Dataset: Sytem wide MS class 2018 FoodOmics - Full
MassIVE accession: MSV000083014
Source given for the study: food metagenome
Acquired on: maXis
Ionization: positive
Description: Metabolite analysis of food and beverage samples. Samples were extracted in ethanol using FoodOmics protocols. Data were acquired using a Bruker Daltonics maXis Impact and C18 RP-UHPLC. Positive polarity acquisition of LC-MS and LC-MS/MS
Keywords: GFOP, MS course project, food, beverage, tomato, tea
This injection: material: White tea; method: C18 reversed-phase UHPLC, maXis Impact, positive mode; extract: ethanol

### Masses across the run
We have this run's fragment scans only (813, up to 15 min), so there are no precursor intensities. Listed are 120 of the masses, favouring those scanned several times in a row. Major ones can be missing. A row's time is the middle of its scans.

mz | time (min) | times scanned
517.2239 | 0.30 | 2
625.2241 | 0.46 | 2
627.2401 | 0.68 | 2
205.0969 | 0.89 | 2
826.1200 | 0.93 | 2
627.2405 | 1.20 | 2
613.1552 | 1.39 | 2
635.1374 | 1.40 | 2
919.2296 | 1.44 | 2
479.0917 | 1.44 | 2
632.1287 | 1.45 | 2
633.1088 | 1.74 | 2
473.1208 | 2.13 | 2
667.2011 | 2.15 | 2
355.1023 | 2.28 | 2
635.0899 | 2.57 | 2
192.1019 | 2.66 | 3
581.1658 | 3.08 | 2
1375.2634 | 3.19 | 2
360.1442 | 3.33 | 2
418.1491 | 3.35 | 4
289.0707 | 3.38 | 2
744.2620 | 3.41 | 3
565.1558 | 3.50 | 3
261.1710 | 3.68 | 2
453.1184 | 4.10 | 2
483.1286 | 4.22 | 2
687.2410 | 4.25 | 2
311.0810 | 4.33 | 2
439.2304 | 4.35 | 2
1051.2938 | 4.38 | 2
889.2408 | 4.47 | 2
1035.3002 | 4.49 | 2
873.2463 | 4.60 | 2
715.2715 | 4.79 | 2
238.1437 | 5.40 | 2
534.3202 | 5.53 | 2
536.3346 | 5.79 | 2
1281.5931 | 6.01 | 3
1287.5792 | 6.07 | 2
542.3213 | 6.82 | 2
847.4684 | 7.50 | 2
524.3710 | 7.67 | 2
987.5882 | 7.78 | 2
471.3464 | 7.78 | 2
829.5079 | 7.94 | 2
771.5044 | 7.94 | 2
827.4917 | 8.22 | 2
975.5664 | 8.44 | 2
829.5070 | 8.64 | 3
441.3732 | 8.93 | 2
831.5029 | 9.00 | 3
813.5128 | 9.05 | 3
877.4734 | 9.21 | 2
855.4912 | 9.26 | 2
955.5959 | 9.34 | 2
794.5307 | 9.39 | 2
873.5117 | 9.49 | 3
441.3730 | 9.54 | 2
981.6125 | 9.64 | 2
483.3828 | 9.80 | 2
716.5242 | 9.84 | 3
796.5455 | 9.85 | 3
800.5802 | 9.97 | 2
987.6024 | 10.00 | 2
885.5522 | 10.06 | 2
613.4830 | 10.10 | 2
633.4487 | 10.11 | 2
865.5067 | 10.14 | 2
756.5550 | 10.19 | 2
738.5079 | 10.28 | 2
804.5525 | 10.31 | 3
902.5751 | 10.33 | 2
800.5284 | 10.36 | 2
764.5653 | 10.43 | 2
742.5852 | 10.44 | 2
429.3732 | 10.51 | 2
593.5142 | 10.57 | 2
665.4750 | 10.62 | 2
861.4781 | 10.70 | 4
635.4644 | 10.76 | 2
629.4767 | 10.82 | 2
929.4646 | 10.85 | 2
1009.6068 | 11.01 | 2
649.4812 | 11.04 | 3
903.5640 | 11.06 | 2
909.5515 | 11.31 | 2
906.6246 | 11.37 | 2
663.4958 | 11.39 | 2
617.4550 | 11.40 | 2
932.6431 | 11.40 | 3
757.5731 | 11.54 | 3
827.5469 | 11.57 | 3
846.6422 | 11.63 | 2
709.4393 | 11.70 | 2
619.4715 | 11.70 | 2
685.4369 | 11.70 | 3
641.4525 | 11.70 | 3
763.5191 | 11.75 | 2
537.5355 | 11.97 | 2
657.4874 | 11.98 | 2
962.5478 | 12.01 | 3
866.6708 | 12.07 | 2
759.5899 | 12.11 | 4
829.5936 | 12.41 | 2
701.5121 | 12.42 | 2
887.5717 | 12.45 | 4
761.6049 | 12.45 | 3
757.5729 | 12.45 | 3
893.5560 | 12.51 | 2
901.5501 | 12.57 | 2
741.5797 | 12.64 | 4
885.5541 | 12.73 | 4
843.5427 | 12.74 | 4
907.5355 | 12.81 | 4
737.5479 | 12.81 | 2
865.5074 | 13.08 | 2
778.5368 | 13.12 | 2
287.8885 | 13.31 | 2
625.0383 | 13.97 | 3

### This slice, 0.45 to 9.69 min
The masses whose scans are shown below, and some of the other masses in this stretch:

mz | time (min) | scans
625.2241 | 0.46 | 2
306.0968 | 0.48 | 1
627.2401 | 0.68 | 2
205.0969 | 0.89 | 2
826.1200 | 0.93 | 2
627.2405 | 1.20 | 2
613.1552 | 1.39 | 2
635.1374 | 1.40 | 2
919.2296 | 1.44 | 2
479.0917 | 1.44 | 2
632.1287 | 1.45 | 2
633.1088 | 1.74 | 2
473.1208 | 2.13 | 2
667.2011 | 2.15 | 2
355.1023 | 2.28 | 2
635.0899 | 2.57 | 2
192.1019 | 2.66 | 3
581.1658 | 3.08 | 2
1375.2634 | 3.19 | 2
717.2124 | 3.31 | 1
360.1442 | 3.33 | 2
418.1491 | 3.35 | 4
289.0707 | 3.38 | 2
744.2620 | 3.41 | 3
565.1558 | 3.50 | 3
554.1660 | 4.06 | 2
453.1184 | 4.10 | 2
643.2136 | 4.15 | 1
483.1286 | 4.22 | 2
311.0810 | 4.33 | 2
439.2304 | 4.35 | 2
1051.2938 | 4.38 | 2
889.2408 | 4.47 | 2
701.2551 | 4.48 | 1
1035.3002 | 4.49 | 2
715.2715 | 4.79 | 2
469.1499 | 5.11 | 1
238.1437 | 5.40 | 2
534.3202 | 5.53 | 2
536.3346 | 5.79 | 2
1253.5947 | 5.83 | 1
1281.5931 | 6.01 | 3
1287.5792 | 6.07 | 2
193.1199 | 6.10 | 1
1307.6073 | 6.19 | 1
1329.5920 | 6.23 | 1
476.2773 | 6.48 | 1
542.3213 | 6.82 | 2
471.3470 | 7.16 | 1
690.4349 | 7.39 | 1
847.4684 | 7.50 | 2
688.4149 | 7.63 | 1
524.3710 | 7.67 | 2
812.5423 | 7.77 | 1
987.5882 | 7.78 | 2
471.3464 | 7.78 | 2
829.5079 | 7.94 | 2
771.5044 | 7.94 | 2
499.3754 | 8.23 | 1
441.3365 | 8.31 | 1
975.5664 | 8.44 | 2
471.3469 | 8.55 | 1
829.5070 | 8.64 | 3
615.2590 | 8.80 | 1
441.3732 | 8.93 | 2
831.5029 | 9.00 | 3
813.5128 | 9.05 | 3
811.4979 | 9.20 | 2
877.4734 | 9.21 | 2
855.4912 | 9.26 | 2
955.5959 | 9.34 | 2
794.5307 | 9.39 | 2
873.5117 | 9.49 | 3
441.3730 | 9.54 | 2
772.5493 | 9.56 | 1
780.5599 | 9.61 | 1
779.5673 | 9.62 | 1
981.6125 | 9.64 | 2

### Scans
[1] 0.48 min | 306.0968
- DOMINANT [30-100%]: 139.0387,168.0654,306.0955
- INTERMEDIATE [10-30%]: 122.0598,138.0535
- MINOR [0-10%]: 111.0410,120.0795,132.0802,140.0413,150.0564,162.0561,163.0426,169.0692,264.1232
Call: Low-mass fragments fit 168.0654 C8H10NO3+, 132.0802 C9H10N+, 122.0598 C7H8NO+.

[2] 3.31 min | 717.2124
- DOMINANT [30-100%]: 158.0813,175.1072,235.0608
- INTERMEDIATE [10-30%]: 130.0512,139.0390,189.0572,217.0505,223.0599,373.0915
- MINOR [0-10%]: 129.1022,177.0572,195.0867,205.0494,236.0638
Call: Low-mass fragments fit 158.0813 C7H12NO3+, 139.0390 C7H7O3+, 129.1022 C6H13N2O+.

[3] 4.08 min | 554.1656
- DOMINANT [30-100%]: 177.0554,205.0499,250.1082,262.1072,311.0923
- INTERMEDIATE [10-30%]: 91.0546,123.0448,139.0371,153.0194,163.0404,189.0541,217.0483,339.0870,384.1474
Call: Tentatively Purines I-IV gallate, CCN1C(=O)CCC1c1c(O)cc(O)c2c1OC(c1ccc(O)c(O)c1)C(OC(=O)c1cc(O)c(O)c(O)c1)C2 (C28H27NO11, [M+H]+). Likely class: Flavonoids.
Assigned peaks: 91.0546 C7H7+; 123.0448 C7H7O2+; 189.0541 C11H9O3+; 205.0499 C11H9O4+; 217.0483 C12H9O4+; 250.1082 C13H16NO4+; 262.1072 C14H16NO4+; 311.0923 C18H15O5+; 339.0870 C19H15O6+
Ranked candidates for C28H27NO11 [M+H]+: Purines I-IV gallate, CCN1C(=O)CCC1c1c(O)cc(O)c2c1OC(c1ccc(O)c(O)c1)C(OC(=O)c1cc(O)c(O)c(O)c1)C2: 56%; something else: 44%

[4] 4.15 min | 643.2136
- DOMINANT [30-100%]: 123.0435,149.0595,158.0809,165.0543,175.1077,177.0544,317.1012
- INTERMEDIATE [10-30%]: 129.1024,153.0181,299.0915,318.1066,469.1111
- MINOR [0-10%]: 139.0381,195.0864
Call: Low-mass fragments fit 158.0809 C7H12NO3+, 129.1024 C6H13N2O+. Candidate ion formulas, none certain: C31H35N2O13+ 0.11.

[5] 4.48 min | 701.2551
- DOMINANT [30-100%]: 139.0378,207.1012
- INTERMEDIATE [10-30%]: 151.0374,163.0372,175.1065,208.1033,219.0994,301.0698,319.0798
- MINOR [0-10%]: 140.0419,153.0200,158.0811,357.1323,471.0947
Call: Low-mass fragments fit 158.0811 C7H12NO3+.

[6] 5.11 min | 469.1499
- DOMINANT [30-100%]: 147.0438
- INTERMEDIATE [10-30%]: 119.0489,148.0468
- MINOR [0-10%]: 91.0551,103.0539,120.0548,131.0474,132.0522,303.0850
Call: Ion formula probably C25H25O9+.
Assigned peaks: 119.0489 C8H7O+; 147.0438 C9H7O2+

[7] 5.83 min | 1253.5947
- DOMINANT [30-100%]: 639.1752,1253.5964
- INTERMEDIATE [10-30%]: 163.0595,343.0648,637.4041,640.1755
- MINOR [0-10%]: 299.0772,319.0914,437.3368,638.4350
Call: The ion is C60H94NaO26+. Another ion of the same compound would help confirm this. Much of the strong signal is not assigned to this ion.

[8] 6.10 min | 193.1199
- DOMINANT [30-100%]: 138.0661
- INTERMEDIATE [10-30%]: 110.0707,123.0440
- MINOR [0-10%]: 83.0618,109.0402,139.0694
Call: Low-mass fragments fit 110.0707 C5H8N3+. Possible markers: 110.0707 (histidine immonium).

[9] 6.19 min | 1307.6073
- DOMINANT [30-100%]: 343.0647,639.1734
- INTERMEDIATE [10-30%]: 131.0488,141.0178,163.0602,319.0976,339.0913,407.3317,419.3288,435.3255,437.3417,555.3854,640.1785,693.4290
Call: Ion formula probably C65H95O27+. Likely class: Prenol lipids.
Assigned peaks: 131.0488 C9H7O+; 141.0178 C6H5O4+; 163.0602 C6H11O5+; 319.0976 C20H15O4+; 339.0913 C12H19O11+; 343.0647 C14H15O10+; 407.3317 C29H43O+; 419.3288 C30H43O+; 435.3255 C30H43O2+; 437.3417 C30H45O2+

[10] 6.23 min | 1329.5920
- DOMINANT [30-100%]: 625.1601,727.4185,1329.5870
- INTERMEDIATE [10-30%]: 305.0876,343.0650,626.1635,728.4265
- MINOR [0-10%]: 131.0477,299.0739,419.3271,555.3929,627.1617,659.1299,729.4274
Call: Ion formula probably C65H94NaO27+. Another ion of the same compound would help confirm this. Much of the strong signal is not assigned to this ion.

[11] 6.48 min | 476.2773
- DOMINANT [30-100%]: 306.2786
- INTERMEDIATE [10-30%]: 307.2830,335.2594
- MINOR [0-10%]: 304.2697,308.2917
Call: Probably LPE 18:3, C23H42NO7P, as [M+H]+.
Assigned peaks: 306.2786 C20H36NO+

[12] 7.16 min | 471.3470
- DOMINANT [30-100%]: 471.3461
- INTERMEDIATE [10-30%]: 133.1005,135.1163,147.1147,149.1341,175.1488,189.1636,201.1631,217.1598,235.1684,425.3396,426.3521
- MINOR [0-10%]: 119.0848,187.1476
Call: [M+H]+ of C30H46O4, probably enoxolone, CC1(C(=O)O)CCC2(C)CCC3(C)C(=CC(=O)C4C5(C)CCC(O)C(C)(C)C5CCC43C)C2C1. Likely class: Prenol lipids.
Assigned peaks: 119.0848 C9H11+; 133.1005 C10H13+; 135.1163 C10H15+; 175.1488 C13H19+; 187.1476 C14H19+; 189.1636 C14H21+; 201.1631 C15H21+; 235.1684 C15H23O2+; 425.3396 C29H45O2+; 471.3461 precursor
Ranked candidates for C30H46O4 [M+H]+: enoxolone, CC1(C(=O)O)CCC2(C)CCC3(C)C(=CC(=O)C4C5(C)CCC(O)C(C)(C)C5CCC43C)C2C1: 83%; something else: 17%

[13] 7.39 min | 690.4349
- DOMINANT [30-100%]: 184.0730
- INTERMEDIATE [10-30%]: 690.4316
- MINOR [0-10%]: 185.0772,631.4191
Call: Ion formula probably C35H65NO10P+.
Assigned peaks: 184.0730 C5H15NO4P+; 690.4316 precursor

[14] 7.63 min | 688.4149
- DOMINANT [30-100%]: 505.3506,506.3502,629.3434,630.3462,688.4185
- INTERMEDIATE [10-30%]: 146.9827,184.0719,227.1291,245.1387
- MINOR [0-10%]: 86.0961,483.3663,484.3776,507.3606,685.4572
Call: Tentatively the lipid PC 25:1;O2 (C33H64NO10P, [M+Na]+).
Assigned peaks: 86.0961 C5H12N+; 227.1291 C15H17NO+•; 245.1387 C12H21O5+; 507.3606 C30H52O4P+; 629.3434 C30H55NaO10P+; 688.4185 precursor

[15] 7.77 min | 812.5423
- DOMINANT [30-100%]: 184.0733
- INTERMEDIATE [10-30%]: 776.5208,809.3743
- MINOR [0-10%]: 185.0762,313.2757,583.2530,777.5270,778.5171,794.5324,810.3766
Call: C44H79NO10P+; most likely C44H78NO10P as [M+H]+. No structure assigned. Likely class: Glycerophospholipids.
Assigned peaks: 184.0733 C5H15NO4P+; 776.5208 C44H75NO8P+; 794.5324 C44H77NO9P+

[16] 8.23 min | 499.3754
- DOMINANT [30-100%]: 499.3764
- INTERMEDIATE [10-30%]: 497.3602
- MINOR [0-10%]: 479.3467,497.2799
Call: The ion is C30H52NaO4+.

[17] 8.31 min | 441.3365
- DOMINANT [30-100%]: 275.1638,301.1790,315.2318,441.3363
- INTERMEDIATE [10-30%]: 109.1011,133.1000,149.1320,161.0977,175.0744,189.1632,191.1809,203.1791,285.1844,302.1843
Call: Ion formula probably C29H45O3+.
Assigned peaks: 109.1011 C8H13+; 133.1000 C10H13+; 149.1320 C11H17+; 175.0744 C11H11O2+; 189.1632 C14H21+; 203.1791 C15H23+; 275.1638 C17H23O3+; 285.1844 C19H25O2+; 301.1790 C19H25O3+; 315.2318 C21H31O2+; 441.3363 precursor

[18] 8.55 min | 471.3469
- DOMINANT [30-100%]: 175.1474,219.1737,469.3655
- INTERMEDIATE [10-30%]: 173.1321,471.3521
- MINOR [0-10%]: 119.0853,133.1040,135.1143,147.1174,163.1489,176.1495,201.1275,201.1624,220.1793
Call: The ion is C30H47O4+.
Assigned peaks: 119.0853 C9H11+; 147.1174 C11H15+; 173.1321 C13H17+; 175.1474 C13H19+; 201.1275 C14H17O+; 201.1624 C15H21+; 219.1737 C15H23O+
Ranked candidates for C30H46O4 [M+H]+: enoxolone, CC1(C(=O)O)CCC2(C)CCC3(C)C(=CC(=O)C4C5(C)CCC(O)C(C)(C)C5CCC43C)C2C1: 23%; Lantic acid, CC1CCC2(C(=O)O)CCC3(C)C(=CCC4C56CCC(O)(OC5)C(C)(C)C6CCC43C)C2C1C: 6%; Gypsogenin, CC1(C)CCC2(C(=O)O)CCC3(C)C(=CCC4C5(C)CCC(O)C(C)(C=O)C5CCC43C)C2C1: 5%; Lantanolic acid, CC1(C)CCC2(C(=O)O)CCC3(C)C(=CCC4C56CCC(O)(OC5)C(C)(C)C6CCC43C)C2C1: 4%; CC1(C)CCC2(OC=O)CCC3(C)C(C(=O)CC4C5(C)CCC(=O)C(C)(C)C5CCC43C)C2C1: 4%; something else: 58%

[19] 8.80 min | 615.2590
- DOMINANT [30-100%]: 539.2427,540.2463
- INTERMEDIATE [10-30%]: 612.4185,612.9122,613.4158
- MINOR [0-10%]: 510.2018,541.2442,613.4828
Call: Ion formula probably C34H40NaO9+.
Assigned peaks: 539.2427 C34H35O6+; 541.2442 C30H37O9+
Ranked candidates for C34H40O9 [M+Na]+: COc1cc(CC2CC#CC3CCCC34CCC(C4)Oc3cc(cc(O)c3O)C3CC(OC(=O)CO)CC2O3)ccc1O (in silico): 17%; something else: 83%

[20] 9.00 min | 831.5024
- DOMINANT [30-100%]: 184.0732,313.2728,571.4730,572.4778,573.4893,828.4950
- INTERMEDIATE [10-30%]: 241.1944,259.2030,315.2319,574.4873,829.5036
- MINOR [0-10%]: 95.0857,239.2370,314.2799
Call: Low-mass fragments fit 95.0857 C7H11+.

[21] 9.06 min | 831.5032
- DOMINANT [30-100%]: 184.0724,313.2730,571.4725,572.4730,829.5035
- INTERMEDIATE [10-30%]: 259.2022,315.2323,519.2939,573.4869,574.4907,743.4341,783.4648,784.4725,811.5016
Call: Unassigned.

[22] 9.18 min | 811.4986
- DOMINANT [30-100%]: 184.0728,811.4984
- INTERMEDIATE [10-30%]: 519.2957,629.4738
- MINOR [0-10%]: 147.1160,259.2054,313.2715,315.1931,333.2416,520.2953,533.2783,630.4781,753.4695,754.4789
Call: Low-mass fragments fit 147.1160 C11H15+.

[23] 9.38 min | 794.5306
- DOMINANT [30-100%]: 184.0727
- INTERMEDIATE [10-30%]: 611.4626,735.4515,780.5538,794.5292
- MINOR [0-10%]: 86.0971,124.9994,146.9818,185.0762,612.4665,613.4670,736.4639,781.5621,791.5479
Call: Ion formula probably C42H78NNaO9P+. Likely class: Glycerophospholipids. Another ion of the same compound would help confirm this.
Assigned peaks: 146.9818 C2H5NaO4P+; 794.5292 precursor

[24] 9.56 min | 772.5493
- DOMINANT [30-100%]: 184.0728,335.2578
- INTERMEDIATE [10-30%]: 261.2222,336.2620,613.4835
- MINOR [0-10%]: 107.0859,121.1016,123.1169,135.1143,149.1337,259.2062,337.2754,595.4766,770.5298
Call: Tentatively the lipid PC 34:3;O (C42H78NO9P, [M+H]+). A better scan would help confirm this.
Assigned peaks: 107.0859 C8H11+; 121.1016 C9H13+; 123.1169 C9H15+; 184.0728 C5H15NO4P+; 259.2062 C18H27O+; 261.2222 C18H29O+; 335.2578 C21H35O3+; 613.4835 C39H65O5+

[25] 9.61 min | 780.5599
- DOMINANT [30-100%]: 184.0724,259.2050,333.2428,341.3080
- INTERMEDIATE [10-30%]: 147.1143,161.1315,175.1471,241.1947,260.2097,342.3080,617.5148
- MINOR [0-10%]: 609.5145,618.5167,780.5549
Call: Low-mass fragments fit 161.1315 C12H17+.

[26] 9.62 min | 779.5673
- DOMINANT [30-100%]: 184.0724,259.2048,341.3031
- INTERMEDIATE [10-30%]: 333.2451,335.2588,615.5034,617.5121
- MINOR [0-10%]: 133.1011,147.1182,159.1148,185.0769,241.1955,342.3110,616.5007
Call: Precursor loses C6H10O5 to 617.5121. Low-mass fragments fit 133.1011 C10H13+.

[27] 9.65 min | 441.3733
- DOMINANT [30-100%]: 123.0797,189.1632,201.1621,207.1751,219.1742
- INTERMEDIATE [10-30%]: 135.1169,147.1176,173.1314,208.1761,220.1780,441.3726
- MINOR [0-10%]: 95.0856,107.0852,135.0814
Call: C30H49O2+; most likely C30H48O2 as [M+H]+. No structure assigned.
Assigned peaks: 95.0856 C7H11+; 107.0852 C8H11+; 123.0797 C8H11O+; 135.1169 C10H15+; 147.1176 C11H15+; 173.1314 C13H17+; 189.1632 C14H21+; 207.1751 C14H23O+; 219.1742 C15H23O+; 441.3726 precursor

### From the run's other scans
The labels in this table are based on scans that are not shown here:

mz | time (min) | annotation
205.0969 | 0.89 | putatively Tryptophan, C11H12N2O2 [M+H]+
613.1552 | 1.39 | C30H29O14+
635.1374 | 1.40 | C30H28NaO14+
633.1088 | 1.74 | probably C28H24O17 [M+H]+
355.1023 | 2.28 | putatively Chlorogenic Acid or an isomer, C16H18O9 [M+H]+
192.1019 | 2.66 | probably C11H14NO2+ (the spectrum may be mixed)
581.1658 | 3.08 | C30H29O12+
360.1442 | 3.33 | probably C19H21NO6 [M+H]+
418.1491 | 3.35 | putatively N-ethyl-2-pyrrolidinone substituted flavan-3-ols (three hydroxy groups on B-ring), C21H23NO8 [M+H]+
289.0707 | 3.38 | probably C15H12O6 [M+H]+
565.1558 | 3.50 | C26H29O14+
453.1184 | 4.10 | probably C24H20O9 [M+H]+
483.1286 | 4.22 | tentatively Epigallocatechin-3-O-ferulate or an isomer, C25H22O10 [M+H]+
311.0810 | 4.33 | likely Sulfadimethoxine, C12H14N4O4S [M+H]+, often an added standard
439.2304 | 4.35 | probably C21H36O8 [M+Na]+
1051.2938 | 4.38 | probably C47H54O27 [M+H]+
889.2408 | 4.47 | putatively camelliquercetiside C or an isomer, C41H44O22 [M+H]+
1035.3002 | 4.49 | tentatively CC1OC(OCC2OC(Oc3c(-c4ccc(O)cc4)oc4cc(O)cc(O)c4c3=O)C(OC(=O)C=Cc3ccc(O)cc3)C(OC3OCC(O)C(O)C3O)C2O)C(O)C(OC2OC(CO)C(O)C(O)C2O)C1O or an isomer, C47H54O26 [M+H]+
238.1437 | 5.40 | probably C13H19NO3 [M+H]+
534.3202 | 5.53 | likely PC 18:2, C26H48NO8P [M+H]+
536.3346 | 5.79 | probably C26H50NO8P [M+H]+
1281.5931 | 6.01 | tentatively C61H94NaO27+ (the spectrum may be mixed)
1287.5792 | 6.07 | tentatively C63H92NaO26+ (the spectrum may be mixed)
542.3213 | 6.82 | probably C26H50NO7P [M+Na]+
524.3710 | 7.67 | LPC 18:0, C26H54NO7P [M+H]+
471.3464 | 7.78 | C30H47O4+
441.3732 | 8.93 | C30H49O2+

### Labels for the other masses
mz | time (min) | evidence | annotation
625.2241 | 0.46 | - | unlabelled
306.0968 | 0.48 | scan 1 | unlabelled
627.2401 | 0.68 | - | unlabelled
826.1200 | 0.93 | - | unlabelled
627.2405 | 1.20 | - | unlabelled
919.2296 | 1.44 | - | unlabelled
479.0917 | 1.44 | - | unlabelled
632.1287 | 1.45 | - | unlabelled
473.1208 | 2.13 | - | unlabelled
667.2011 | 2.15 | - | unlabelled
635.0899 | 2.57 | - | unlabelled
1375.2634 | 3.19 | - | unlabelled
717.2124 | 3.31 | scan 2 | unlabelled
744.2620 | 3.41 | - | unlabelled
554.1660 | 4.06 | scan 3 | tentatively Purines I-IV gallate, C28H27NO11 [M+H]+
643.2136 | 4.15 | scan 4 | unlabelled
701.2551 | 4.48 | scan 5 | unlabelled
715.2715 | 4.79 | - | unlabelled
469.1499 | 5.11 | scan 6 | tentatively C25H25O9+
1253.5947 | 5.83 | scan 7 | probably C60H94NaO26+ (the spectrum may be mixed)
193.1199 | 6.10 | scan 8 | unlabelled
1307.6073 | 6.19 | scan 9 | tentatively C65H95O27+
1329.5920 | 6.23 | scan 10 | tentatively C65H94NaO27+ (the spectrum may be mixed)
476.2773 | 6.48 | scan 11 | likely LPE 18:3, C23H42NO7P [M+H]+
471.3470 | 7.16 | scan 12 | likely enoxolone, C30H46O4 [M+H]+
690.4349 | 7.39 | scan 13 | tentatively C35H65NO10P+
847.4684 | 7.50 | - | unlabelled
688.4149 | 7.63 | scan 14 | tentatively PC 25:1;O2, C33H64NO10P [M+Na]+
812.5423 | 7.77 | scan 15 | probably C44H78NO10P [M+H]+
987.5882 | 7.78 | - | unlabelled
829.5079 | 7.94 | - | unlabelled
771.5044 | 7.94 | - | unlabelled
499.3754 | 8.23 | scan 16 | probably C30H52NaO4+
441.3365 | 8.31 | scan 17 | tentatively C29H45O3+
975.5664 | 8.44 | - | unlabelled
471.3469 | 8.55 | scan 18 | C30H47O4+
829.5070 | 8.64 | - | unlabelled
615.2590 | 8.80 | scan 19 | tentatively C34H40NaO9+
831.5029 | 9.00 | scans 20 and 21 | unlabelled
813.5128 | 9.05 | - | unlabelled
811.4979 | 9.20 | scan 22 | unlabelled
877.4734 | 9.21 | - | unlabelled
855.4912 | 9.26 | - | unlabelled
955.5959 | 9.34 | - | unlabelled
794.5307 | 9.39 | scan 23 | tentatively C42H78NNaO9P+
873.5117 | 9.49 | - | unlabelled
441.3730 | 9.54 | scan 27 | probably C30H48O2 [M+H]+
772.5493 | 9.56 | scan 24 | tentatively PC 34:3;O, C42H78NO9P [M+H]+
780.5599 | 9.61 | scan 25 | unlabelled
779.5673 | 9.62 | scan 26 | unlabelled
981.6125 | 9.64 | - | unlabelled